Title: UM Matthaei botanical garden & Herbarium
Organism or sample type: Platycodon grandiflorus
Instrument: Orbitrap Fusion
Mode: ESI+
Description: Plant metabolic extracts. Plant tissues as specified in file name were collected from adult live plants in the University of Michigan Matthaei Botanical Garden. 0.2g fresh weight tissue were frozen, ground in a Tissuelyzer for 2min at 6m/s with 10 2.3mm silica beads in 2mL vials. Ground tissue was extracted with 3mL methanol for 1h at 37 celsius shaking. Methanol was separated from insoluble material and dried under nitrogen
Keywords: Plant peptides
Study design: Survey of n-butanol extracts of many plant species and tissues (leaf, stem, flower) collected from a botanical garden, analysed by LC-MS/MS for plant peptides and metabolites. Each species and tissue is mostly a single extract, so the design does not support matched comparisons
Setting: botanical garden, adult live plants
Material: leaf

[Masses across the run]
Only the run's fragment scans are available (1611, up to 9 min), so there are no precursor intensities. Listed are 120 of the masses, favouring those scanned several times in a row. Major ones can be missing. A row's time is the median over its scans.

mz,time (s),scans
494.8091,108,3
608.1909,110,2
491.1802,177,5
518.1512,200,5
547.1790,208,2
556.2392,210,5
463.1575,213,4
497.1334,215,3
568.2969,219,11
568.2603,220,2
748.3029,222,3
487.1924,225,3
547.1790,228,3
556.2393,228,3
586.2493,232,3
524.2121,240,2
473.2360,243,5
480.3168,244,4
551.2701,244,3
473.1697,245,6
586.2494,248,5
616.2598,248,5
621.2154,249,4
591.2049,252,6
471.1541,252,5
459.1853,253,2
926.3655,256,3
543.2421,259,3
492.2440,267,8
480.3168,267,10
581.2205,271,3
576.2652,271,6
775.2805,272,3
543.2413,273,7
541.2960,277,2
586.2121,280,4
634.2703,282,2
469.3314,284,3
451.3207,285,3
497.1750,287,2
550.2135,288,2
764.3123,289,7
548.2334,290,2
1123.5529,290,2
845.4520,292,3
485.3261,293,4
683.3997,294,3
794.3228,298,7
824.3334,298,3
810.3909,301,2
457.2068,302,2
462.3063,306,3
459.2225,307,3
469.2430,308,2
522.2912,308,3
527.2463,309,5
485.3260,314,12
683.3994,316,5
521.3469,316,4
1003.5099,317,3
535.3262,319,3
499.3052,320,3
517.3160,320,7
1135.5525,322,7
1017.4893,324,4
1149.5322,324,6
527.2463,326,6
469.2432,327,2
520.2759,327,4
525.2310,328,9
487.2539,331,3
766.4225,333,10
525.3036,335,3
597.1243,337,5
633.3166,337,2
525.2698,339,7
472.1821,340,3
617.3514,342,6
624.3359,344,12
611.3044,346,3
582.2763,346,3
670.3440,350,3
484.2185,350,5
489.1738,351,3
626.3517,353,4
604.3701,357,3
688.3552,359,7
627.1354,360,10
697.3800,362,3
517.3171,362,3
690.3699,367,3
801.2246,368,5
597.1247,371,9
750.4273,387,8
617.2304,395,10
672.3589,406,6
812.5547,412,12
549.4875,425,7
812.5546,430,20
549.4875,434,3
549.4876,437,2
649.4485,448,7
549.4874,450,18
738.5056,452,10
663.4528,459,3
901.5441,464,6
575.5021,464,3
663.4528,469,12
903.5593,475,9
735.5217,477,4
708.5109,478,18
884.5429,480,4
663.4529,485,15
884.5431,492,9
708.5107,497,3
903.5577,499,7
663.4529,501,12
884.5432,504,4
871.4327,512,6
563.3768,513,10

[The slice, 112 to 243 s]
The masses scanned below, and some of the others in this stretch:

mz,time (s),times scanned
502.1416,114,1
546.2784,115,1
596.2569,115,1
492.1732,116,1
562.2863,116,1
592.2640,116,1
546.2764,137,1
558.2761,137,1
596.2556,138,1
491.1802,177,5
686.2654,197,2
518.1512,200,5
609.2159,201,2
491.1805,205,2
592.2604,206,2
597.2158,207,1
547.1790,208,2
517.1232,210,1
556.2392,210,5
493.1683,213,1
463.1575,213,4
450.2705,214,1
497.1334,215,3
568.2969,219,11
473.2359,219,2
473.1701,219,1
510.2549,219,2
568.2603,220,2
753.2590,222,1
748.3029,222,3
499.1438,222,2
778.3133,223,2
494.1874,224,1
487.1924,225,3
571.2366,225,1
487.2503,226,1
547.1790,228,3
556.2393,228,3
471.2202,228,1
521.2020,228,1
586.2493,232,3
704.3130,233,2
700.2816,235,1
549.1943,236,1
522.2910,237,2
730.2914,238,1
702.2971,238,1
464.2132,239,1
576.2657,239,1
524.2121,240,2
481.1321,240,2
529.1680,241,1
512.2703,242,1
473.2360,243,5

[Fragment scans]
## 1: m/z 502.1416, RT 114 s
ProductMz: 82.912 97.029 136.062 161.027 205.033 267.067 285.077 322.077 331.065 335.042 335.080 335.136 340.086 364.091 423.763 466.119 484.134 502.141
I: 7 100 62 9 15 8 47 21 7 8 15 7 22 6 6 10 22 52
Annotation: C25H18F2N7O3+ fits the precursor's mass; [M+H]+ of C25H17F2N7O3. Structure not assigned.
Fragment ions: m/z 136.062 C5H6N5+; m/z 466.119 C25H15FN6O3+•; m/z 484.134 C25H16F2N7O2+ (H2O lost); m/z 502.141 precursor

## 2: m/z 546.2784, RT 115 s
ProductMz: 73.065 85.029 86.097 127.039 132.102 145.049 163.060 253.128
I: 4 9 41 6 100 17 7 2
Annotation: Small ions: 86.097 C5H12N+, 85.029 C4H5O2+. Commonly read as 86.097 (leucine or isoleucine immonium), though other structures fit.

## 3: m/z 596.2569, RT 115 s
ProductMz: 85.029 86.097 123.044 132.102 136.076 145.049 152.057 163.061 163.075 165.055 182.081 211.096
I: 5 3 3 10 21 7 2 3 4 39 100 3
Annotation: Candidate ion formulas, none certain: C25H42NO15+, score 0.49. Small ions: 85.029 C4H5O2+.

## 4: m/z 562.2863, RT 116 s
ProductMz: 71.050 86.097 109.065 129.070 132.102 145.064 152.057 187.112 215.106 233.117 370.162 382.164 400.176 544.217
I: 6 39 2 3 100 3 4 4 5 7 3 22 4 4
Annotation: Small ions: 86.097 C5H12N+, 71.050 C4H7O+. Commonly read as 86.097 (leucine or isoleucine immonium), though other structures fit.

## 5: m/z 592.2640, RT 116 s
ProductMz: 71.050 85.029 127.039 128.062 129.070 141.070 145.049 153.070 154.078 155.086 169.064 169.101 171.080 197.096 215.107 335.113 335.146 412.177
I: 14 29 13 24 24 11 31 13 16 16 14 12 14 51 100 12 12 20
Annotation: Ion formula C26H42NO14+; adduct and structure open. (p = 1.00).
Fragment ions: m/z 71.050 C4H7O+; m/z 85.029 C4H5O2+; m/z 127.039 C6H7O3+; m/z 128.062 C10H8+•; m/z 129.070 C10H9+; m/z 141.070 C11H9+; m/z 145.049 C6H9O4+; m/z 153.070 C12H9+; m/z 154.078 C12H10+•; m/z 155.086 C12H11+; m/z 169.064 C12H9O+; m/z 169.101 C13H13+; m/z 171.080 C12H11O+; m/z 197.096 C14H13O+; m/z 215.107 C14H15O2+; m/z 412.177 C23H26NO6+

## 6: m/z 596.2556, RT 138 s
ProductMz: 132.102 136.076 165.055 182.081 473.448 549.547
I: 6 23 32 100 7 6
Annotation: Candidate ion formulas, none certain: C25H42NO15+, score 0.78. Assuming C25H42NO15+: peaks explained: 182.081 C9H12NO3+, 165.055 C9H9O3+.

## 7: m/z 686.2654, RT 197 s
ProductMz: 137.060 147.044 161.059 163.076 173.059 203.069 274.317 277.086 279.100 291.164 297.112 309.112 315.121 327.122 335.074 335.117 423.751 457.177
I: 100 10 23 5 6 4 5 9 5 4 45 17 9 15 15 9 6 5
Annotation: Likely formula C31H40O16 ([M+NH4]+, ion C31H44NO16+). (p = 0.98).
Fragment ions: m/z 137.060 C8H9O2+; m/z 147.044 C9H7O2+; m/z 161.059 C10H9O2+; m/z 163.076 C10H11O2+; m/z 173.059 C11H9O2+; m/z 277.086 C18H13O3+; m/z 297.112 C18H17O4+; m/z 309.112 C19H17O4+; m/z 327.122 C19H19O5+; m/z 335.074 C16H15O8+; m/z 335.117 C10H23O12+

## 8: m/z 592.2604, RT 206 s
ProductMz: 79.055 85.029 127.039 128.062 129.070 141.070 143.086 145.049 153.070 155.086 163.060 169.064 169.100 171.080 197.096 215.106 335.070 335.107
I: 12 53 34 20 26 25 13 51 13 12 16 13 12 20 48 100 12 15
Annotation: Likely formula C26H38O14 ([M+NH4]+, ion C26H42NO14+). (p = 0.98).
Fragment ions: m/z 79.055 C6H7+; m/z 85.029 C4H5O2+; m/z 127.039 C6H7O3+; m/z 128.062 C10H8+•; m/z 129.070 C10H9+; m/z 141.070 C11H9+; m/z 143.086 C11H11+; m/z 145.049 C6H9O4+; m/z 153.070 C12H9+; m/z 155.086 C12H11+; m/z 163.060 C6H11O5+; m/z 169.064 C12H9O+; m/z 169.100 C13H13+; m/z 171.080 C12H11O+; m/z 197.096 C14H13O+; m/z 215.106 C14H15O2+

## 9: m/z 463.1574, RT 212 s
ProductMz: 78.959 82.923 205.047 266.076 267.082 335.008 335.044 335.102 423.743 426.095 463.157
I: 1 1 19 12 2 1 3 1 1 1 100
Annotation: Tentatively COc1cc(C(O)C(CO)Oc2c(OC)cc(C(O)C(O)CO)cc2OC)ccc1O (C21H28O10, [M+Na]+). A better scan would help confirm this. (p = 0.58).
Structure candidates for C21H28O10 [M+Na]+, most likely first: COc1cc(C(O)C(CO)Oc2c(OC)cc(C(O)C(O)CO)cc2OC)ccc1O: 0.58; other: 0.42
Fragment ions: m/z 205.047 C9H10NaO4+; m/z 266.076 C11H15NaO6+•; m/z 463.157 precursor

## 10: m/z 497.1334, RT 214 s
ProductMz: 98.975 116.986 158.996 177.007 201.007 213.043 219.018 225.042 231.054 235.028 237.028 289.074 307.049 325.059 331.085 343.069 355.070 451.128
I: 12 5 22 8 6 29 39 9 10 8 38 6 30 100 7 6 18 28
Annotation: Candidate ion formulas, none certain: C20H25N4O9S+, score 0.12. Precursor loses CH2O2 to 451.128.

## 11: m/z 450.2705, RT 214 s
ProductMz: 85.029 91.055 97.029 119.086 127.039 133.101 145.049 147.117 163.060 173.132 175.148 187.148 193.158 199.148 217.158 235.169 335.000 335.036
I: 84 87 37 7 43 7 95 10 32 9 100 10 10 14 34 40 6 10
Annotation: Likely formula C21H36O9 ([M+NH4]+, ion C21H40NO9+). (p = 0.70).
Fragment ions: m/z 85.029 C4H5O2+; m/z 91.055 C7H7+; m/z 97.029 C5H5O2+; m/z 119.086 C9H11+; m/z 127.039 C6H7O3+; m/z 133.101 C10H13+; m/z 145.049 C6H9O4+; m/z 147.117 C11H15+; m/z 163.060 C6H11O5+; m/z 173.132 C13H17+; m/z 175.148 C13H19+; m/z 187.148 C14H19+; m/z 193.158 C13H21O+; m/z 199.148 C15H19+; m/z 217.158 C15H21O+; m/z 235.169 C15H23O2+

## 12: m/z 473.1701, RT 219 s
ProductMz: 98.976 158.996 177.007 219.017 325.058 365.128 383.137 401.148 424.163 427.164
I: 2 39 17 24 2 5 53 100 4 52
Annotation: Candidate ion formulas, none certain: C18H35O10P2+, score 0.37. Precursor loses CH2O2 to 427.164.

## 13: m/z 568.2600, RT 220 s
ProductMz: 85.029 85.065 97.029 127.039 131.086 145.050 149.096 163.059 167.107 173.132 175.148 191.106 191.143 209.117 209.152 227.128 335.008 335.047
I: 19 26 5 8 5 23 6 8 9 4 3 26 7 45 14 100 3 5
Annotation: Likely formula C24H38O14 ([M+NH4]+, ion C24H42NO14+). (p = 0.98). Class: Fatty Acyls.
Structure candidates for C24H38O14 [M+NH4]+, most likely first: O=C(O)CC1CCC(=O)C1CC=CCCOC1OC(COC2OC(CO)C(O)C(O)C2O)C(O)C(O)C1O (in silico): 0.06; O=C(O)CC1CCC(=O)C1CC=CCCOC1OC(CO)C(O)C(O)C1OC1OC(CO)C(O)C(O)C1O (in silico): 0.04; CC=CC(CC1C(=O)CCC1CC(=O)O)OC1OC(CO)C(OC2OC(CO)C(O)C(O)C2O)C(O)C1O: 0.03; other: 0.87
Fragment ions: m/z 85.029 C4H5O2+; m/z 85.065 C5H9O+; m/z 97.029 C5H5O2+; m/z 127.039 C6H7O3+; m/z 131.086 C10H11+; m/z 145.050 C6H9O4+; m/z 149.096 C10H13O+; m/z 163.059 C6H11O5+; m/z 167.107 C10H15O2+; m/z 191.106 C12H15O2+; m/z 191.143 C13H19O+; m/z 209.117 C12H17O3+; m/z 227.128 C12H19O4+; m/z 335.047 C8H15O14+

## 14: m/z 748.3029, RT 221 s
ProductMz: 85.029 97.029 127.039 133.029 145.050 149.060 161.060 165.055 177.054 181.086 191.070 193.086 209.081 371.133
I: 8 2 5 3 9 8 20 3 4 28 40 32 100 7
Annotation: Likely formula C33H46O18 ([M+NH4]+, ion C33H50NO18+). (p = 0.99).
Fragment ions: m/z 85.029 C4H5O2+; m/z 127.039 C6H7O3+; m/z 145.050 C6H9O4+; m/z 149.060 C9H9O2+; m/z 161.060 C10H9O2+; m/z 181.086 C10H13O3+; m/z 191.070 C11H11O3+; m/z 193.086 C11H13O3+; m/z 209.081 C11H13O4+; m/z 371.133 C17H23O9+

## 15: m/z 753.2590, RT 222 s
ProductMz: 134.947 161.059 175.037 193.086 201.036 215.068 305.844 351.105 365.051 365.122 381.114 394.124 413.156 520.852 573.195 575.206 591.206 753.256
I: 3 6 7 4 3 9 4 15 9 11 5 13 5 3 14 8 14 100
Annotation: Elutes with scan 14, and together they fit one molecule, C33H46O18, as [M+NH4]+ there and [M+Na]+ here. The ion is then C33H46NaO18+.
Fragment ions: m/z 161.059 C10H9O2+; m/z 175.037 C8H8NaO3+; m/z 193.086 C11H13O3+; m/z 201.036 C6H10NaO6+; m/z 215.068 C11H12NaO3+; m/z 351.105 C15H20NaO8+; m/z 365.051 C16H13O10+; m/z 413.156 C21H26NaO7+; m/z 573.195 C27H34NaO12+; m/z 591.206 C27H36NaO13+; m/z 753.256 precursor

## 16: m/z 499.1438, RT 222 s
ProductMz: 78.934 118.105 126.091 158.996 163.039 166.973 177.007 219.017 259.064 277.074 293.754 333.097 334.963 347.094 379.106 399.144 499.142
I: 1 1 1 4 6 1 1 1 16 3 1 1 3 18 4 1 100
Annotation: Tentative composition C20H28NaO13+. A better scan would help confirm this.

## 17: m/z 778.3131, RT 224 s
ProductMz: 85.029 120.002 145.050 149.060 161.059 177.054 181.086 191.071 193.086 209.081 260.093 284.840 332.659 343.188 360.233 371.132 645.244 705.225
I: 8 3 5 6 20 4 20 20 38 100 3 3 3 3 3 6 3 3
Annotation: Likely formula C34H48O19 ([M+NH4]+, ion C34H52NO19+). (p = 0.97).
Fragment ions: m/z 85.029 C4H5O2+; m/z 145.050 C6H9O4+; m/z 149.060 C9H9O2+; m/z 161.059 C10H9O2+; m/z 181.086 C10H13O3+; m/z 191.071 C11H11O3+; m/z 193.086 C11H13O3+; m/z 209.081 C11H13O4+; m/z 371.132 C17H23O9+

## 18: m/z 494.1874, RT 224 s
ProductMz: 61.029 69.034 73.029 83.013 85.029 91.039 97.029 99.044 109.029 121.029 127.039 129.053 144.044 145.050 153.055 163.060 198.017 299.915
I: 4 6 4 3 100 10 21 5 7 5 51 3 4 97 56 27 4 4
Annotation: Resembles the [M+NH4]+ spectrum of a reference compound (C=CCc1ccc(OC2OC(COC3OC(CO)C(O)C(O)C3O)C(O)C(O)C2O)c(O)c1, m/z 492.2076); the precursor differs by +O -CH2. Ion C20H32NO13+, neutral C20H28O13. The scaffold is a hypothesis.
Fragment ions: m/z 61.029 C2H5O2+; m/z 69.034 C4H5O+; m/z 73.029 C3H5O2+; m/z 83.013 C4H3O2+; m/z 85.029 C4H5O2+; m/z 91.039 C3H7O3+; m/z 97.029 C5H5O2+; m/z 99.044 C5H7O2+; m/z 109.029 C6H5O2+; m/z 127.039 C6H7O3+; m/z 145.050 C6H9O4+; m/z 153.055 C8H9O3+; m/z 163.060 C6H11O5+

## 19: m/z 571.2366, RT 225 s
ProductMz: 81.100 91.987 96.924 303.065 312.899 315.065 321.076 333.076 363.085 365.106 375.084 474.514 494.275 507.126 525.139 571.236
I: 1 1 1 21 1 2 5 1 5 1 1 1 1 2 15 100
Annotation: Ion formula C25H40NaO13+; adduct and structure open. A better scan would help confirm this.

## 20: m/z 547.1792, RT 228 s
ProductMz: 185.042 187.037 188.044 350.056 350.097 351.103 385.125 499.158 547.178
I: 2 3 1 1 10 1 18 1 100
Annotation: Tentatively COc1cc(C(O)C(CO)Oc2ccc(C=CCO)cc2OC2OC(CO)C(O)C(O)C2O)ccc1O or a related isomer (C25H32O12, [M+Na]+). (p = 0.51).
Structure candidates for C25H32O12 [M+Na]+, most likely first: COc1cc(C(O)C(CO)Oc2ccc(C=CCO)cc2OC2OC(CO)C(O)C(O)C2O)ccc1O: 0.16; COc1cc(C(O)C(O)COc2ccc(C=COC3OC(CO)C(O)C(O)C3O)cc2OC)ccc1O: 0.09; other: 0.75
Fragment ions: m/z 185.042 C6H10NaO5+; m/z 187.037 C9H8NaO3+; m/z 350.097 C15H19NaO8+•; m/z 385.125 C19H22NaO7+; m/z 547.178 precursor

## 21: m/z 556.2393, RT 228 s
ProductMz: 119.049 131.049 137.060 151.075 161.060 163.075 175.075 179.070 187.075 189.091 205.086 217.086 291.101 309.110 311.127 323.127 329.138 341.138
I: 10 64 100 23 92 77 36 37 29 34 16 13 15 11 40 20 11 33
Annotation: Tentatively COc1cc(C(OC2OC(CO)C(O)C(O)C2O)C(CO)Oc2ccc(C=CCO)cc2OC)ccc1O or a related isomer (C26H34O12, [M+NH4]+). (p = 0.53).
Fragment ions: m/z 119.049 C8H7O+; m/z 131.049 C9H7O+; m/z 137.060 C8H9O2+; m/z 151.075 C9H11O2+; m/z 161.060 C10H9O2+; m/z 163.075 C10H11O2+; m/z 175.075 C11H11O2+; m/z 179.070 C10H11O3+; m/z 187.075 C12H11O2+; m/z 189.091 C12H13O2+; m/z 205.086 C12H13O3+; m/z 217.086 C13H13O3+; m/z 291.101 C19H15O3+; m/z 329.138 C19H21O5+

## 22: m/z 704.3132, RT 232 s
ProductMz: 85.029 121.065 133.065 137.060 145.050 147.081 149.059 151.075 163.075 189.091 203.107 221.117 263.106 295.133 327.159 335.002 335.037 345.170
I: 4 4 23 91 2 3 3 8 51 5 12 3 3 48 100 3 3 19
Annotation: Likely formula C32H46O16 ([M+NH4]+, ion C32H50NO16+). (p = 0.99). Class: Lignan glycosides.
Fragment ions: m/z 133.065 C9H9O+; m/z 137.060 C8H9O2+; m/z 151.075 C9H11O2+; m/z 163.075 C10H11O2+; m/z 189.091 C12H13O2+; m/z 203.107 C13H15O2+; m/z 295.133 C19H19O3+; m/z 327.159 C20H23O4+; m/z 345.170 C20H25O5+

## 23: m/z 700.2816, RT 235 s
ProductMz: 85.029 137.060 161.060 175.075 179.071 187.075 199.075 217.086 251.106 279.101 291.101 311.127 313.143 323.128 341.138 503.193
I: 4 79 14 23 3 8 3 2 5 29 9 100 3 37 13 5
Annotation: Tentatively COc1cc(C2Oc3c(OC)cc(C=CCOC4OC(CO)C(O)C(O)C4O)cc3C2CO)ccc1OC1OC(CO)C(O)C(O)C1O or a related isomer (C32H42O16, [M+NH4]+). (p = 0.53). Class: 2-arylbenzofuran flavonoids.
Fragment ions: m/z 85.029 C4H5O2+; m/z 137.060 C8H9O2+; m/z 161.060 C10H9O2+; m/z 175.075 C11H11O2+; m/z 187.075 C12H11O2+; m/z 251.106 C17H15O2+; m/z 279.101 C18H15O3+; m/z 291.101 C19H15O3+; m/z 311.127 C19H19O4+; m/z 323.128 C20H19O4+; m/z 341.138 C20H21O5+; m/z 503.193 C26H31O10+

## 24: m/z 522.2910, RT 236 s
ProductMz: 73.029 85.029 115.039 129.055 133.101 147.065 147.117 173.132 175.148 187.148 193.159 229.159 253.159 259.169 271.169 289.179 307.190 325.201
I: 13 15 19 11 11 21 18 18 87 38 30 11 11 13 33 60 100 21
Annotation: Likely formula C24H40O11 ([M+NH4]+, ion C24H44NO11+). (p = 0.98).
Fragment ions: m/z 73.029 C3H5O2+; m/z 85.029 C4H5O2+; m/z 115.039 C5H7O3+; m/z 129.055 C6H9O3+; m/z 133.101 C10H13+; m/z 147.065 C6H11O4+; m/z 147.117 C11H15+; m/z 173.132 C13H17+; m/z 175.148 C13H19+; m/z 187.148 C14H19+; m/z 193.159 C13H21O+; m/z 229.159 C16H21O+; m/z 253.159 C18H21O+; m/z 259.169 C17H23O2+; m/z 271.169 C18H23O2+; m/z 325.201 C18H29O5+

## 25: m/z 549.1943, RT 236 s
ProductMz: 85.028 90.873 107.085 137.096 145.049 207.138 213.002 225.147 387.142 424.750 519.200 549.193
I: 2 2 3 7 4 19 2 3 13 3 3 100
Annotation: Tentative composition C25H34NaO12+. (p = 0.85).
Fragment ions: m/z 85.028 C4H5O2+; m/z 107.085 C8H11+; m/z 137.096 C9H13O+; m/z 145.049 C6H9O4+; m/z 207.138 C13H19O2+; m/z 213.002 C6H6NaO7+; m/z 225.147 C13H21O3+; m/z 387.142 C19H24NaO7+; m/z 549.193 precursor

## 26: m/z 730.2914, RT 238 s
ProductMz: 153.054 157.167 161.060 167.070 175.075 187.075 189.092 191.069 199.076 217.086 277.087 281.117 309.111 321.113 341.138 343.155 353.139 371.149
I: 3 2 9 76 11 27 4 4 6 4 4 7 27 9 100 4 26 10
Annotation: Tentatively COc1cc(C2Oc3c(OC)cc(C=CCOC4OC(CO)C(O)C(O)C4O)cc3C2CO)cc(OC)c1OC1OC(CO)C(O)C(O)C1O or a related isomer (C33H44O17, [M+NH4]+). (p = 0.51). Class: 2-arylbenzofuran flavonoids.
Structure candidates for C33H44O17 [M+NH4]+, most likely first: COc1cc(C2Oc3c(OC)cc(C=CCOC4OC(CO)C(O)C(O)C4O)cc3C2CO)cc(OC)c1OC1OC(CO)C(O)C(O)C1O: 0.24; other: 0.76
Fragment ions: m/z 161.060 C10H9O2+; m/z 167.070 C9H11O3+; m/z 175.075 C11H11O2+; m/z 187.075 C12H11O2+; m/z 189.092 C12H13O2+; m/z 191.069 C11H11O3+; m/z 199.076 C13H11O2+; m/z 217.086 C13H13O3+; m/z 281.117 C18H17O3+; m/z 309.111 C19H17O4+; m/z 321.113 C20H17O4+; m/z 341.138 C20H21O5+; m/z 343.155 C20H23O5+; m/z 353.139 C21H21O5+; m/z 371.149 C21H23O6+

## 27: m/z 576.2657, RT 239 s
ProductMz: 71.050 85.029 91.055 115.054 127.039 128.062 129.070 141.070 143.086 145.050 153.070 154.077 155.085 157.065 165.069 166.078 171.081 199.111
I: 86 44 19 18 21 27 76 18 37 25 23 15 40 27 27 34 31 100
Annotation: Likely formula C26H38O13 ([M+NH4]+, ion C26H42NO13+). (p = 0.97). Class: Fatty Acyls.
Structure candidates for C26H38O13 [M+NH4]+, most likely first: OCC=CC#CC#CC=CC(CCCCO)OC1OC(CO)C(O)C(O)C1OC1OC(CO)C(O)C(O)C1O: 0.10; CC=CC#CC#CC(O)C(C=CCCCO)OC1OC(COC2OC(CO)C(O)C(O)C2O)C(O)C(O)C1O: 0.07; OCCCCC(C=CC#CC#CC=CCOC1OC(CO)C(O)C(O)C1O)OC1OC(CO)C(O)C(O)C1O: 0.04; other: 0.79
Fragment ions: m/z 71.050 C4H7O+; m/z 85.029 C4H5O2+; m/z 91.055 C7H7+; m/z 115.054 C9H7+; m/z 127.039 C6H7O3+; m/z 128.062 C10H8+•; m/z 129.070 C10H9+; m/z 141.070 C11H9+; m/z 143.086 C11H11+; m/z 145.050 C6H9O4+; m/z 153.070 C12H9+; m/z 154.077 C12H10+•; m/z 155.085 C12H11+; m/z 157.065 C11H9O+; m/z 165.069 C13H9+; m/z 166.078 C13H10+•; m/z 171.081 C12H11O+; m/z 199.111 C14H15O+

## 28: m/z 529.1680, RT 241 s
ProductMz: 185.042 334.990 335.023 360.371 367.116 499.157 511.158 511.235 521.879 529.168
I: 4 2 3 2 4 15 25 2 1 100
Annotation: Likely formula C25H30O11 ([M+Na]+, ion C25H30NaO11+). (p = 0.98).
Fragment ions: m/z 185.042 C6H10NaO5+; m/z 367.116 C19H20NaO6+; m/z 499.157 C24H28NaO10+ (CH2O lost); m/z 511.158 C25H28NaO10+ (H2O lost); m/z 529.168 precursor

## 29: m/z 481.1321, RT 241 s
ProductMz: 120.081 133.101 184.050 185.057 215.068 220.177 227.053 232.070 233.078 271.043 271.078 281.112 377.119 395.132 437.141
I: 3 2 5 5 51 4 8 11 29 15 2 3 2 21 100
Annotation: Precursor loses CO2 to 437.141, C3H2O3 to 395.132.

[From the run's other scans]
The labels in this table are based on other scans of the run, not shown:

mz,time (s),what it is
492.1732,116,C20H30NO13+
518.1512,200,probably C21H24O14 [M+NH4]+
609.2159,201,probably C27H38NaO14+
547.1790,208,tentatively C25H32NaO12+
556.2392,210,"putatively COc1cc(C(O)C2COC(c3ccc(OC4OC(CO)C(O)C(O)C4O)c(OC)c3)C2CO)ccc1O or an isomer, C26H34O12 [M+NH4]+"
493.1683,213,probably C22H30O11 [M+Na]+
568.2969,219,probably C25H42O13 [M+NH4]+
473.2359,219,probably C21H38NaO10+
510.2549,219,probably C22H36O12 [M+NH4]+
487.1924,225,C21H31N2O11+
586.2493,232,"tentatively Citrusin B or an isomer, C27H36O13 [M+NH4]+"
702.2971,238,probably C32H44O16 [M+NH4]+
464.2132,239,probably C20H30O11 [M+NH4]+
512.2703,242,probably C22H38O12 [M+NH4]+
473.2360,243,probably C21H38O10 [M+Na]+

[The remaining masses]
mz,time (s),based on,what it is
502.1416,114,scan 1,probably C25H17F2N7O3 [M+H]+
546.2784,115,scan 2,no label
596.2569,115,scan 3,no label
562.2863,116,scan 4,no label
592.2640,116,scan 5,C26H42NO14+
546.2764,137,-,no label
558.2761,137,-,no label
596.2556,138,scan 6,no label
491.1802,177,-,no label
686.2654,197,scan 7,probably C31H40O16 [M+NH4]+
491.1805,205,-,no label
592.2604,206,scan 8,probably C26H38O14 [M+NH4]+
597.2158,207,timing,probably [M+Na]+ of the molecule that gives 592.2604 (C26H38O14)
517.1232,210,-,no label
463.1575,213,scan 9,"tentatively COc1cc(C(O)C(CO)Oc2c(OC)cc(C(O)C(O)CO)cc2OC)ccc1O, C21H28O10 [M+Na]+"
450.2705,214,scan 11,probably C21H36O9 [M+NH4]+
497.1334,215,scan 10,no label
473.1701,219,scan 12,no label
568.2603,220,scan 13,probably C24H38O14 [M+NH4]+
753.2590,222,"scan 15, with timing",probably [M+Na]+ of the molecule that gives 748.3029 (C33H46O18)
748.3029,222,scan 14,probably C33H46O18 [M+NH4]+
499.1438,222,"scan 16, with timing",probably [M+Na]+ of the molecule that gives 494.1874 (C20H28O13)
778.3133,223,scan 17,probably C34H48O19 [M+NH4]+
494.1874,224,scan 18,probably C20H28O13 [M+NH4]+
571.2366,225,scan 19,probably C25H40NaO13+
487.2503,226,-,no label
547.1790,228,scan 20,"tentatively COc1cc(C(O)C(CO)Oc2ccc(C=CCO)cc2OC2OC(CO)C(O)C(O)C2O)ccc1O or an isomer, C25H32O12 [M+Na]+"
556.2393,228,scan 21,"tentatively COc1cc(C(OC2OC(CO)C(O)C(O)C2O)C(CO)Oc2ccc(C=CCO)cc2OC)ccc1O or an isomer, C26H34O12 [M+NH4]+"
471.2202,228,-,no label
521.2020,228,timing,probably [M+H-H2O]+ of the molecule that gives 556.2393 (C26H34O12)
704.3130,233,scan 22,probably C32H46O16 [M+NH4]+
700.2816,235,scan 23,"tentatively COc1cc(C2Oc3c(OC)cc(C=CCOC4OC(CO)C(O)C(O)C4O)cc3C2CO)ccc1OC1OC(CO)C(O)C(O)C1O or an isomer, C32H42O16 [M+NH4]+"
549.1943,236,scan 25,tentatively C25H34NaO12+
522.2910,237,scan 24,probably C24H40O11 [M+NH4]+
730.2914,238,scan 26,"tentatively COc1cc(C2Oc3c(OC)cc(C=CCOC4OC(CO)C(O)C(O)C4O)cc3C2CO)cc(OC)c1OC1OC(CO)C(O)C(O)C1O or an isomer, C33H44O17 [M+NH4]+"
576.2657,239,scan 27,probably C26H38O13 [M+NH4]+
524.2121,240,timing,probably [M+NH4]+ of the molecule that gives 529.1680 (C25H30O11)
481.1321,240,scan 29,no label
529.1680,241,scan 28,probably C25H30O11 [M+Na]+

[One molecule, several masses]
- At 206 s, 2 masses probably come from one molecule, C26H38O14: 592.2604 [M+NH4]+ and 597.2158 [M+Na]+.
- At 222 s, 2 masses probably come from one molecule, C33H46O18: 748.3029 [M+NH4]+ and 753.2590 [M+Na]+.
- At 224 s, 2 masses probably come from one molecule, C20H28O13: 494.1874 [M+NH4]+ and 499.1438 [M+Na]+.
- At 228 s, 2 masses probably come from one molecule, tentatively COc1cc(C(OC2OC(CO)C(O)C(O)C2O)C(CO)Oc2ccc(C=CCO)cc2OC)ccc1O or an isomer (C26H34O12): 556.2393 [M+NH4]+ and 521.2020 [M+H-H2O]+.
- At 241 s, 2 masses probably come from one molecule, C25H30O11: 529.1680 [M+Na]+ and 524.2121 [M+NH4]+.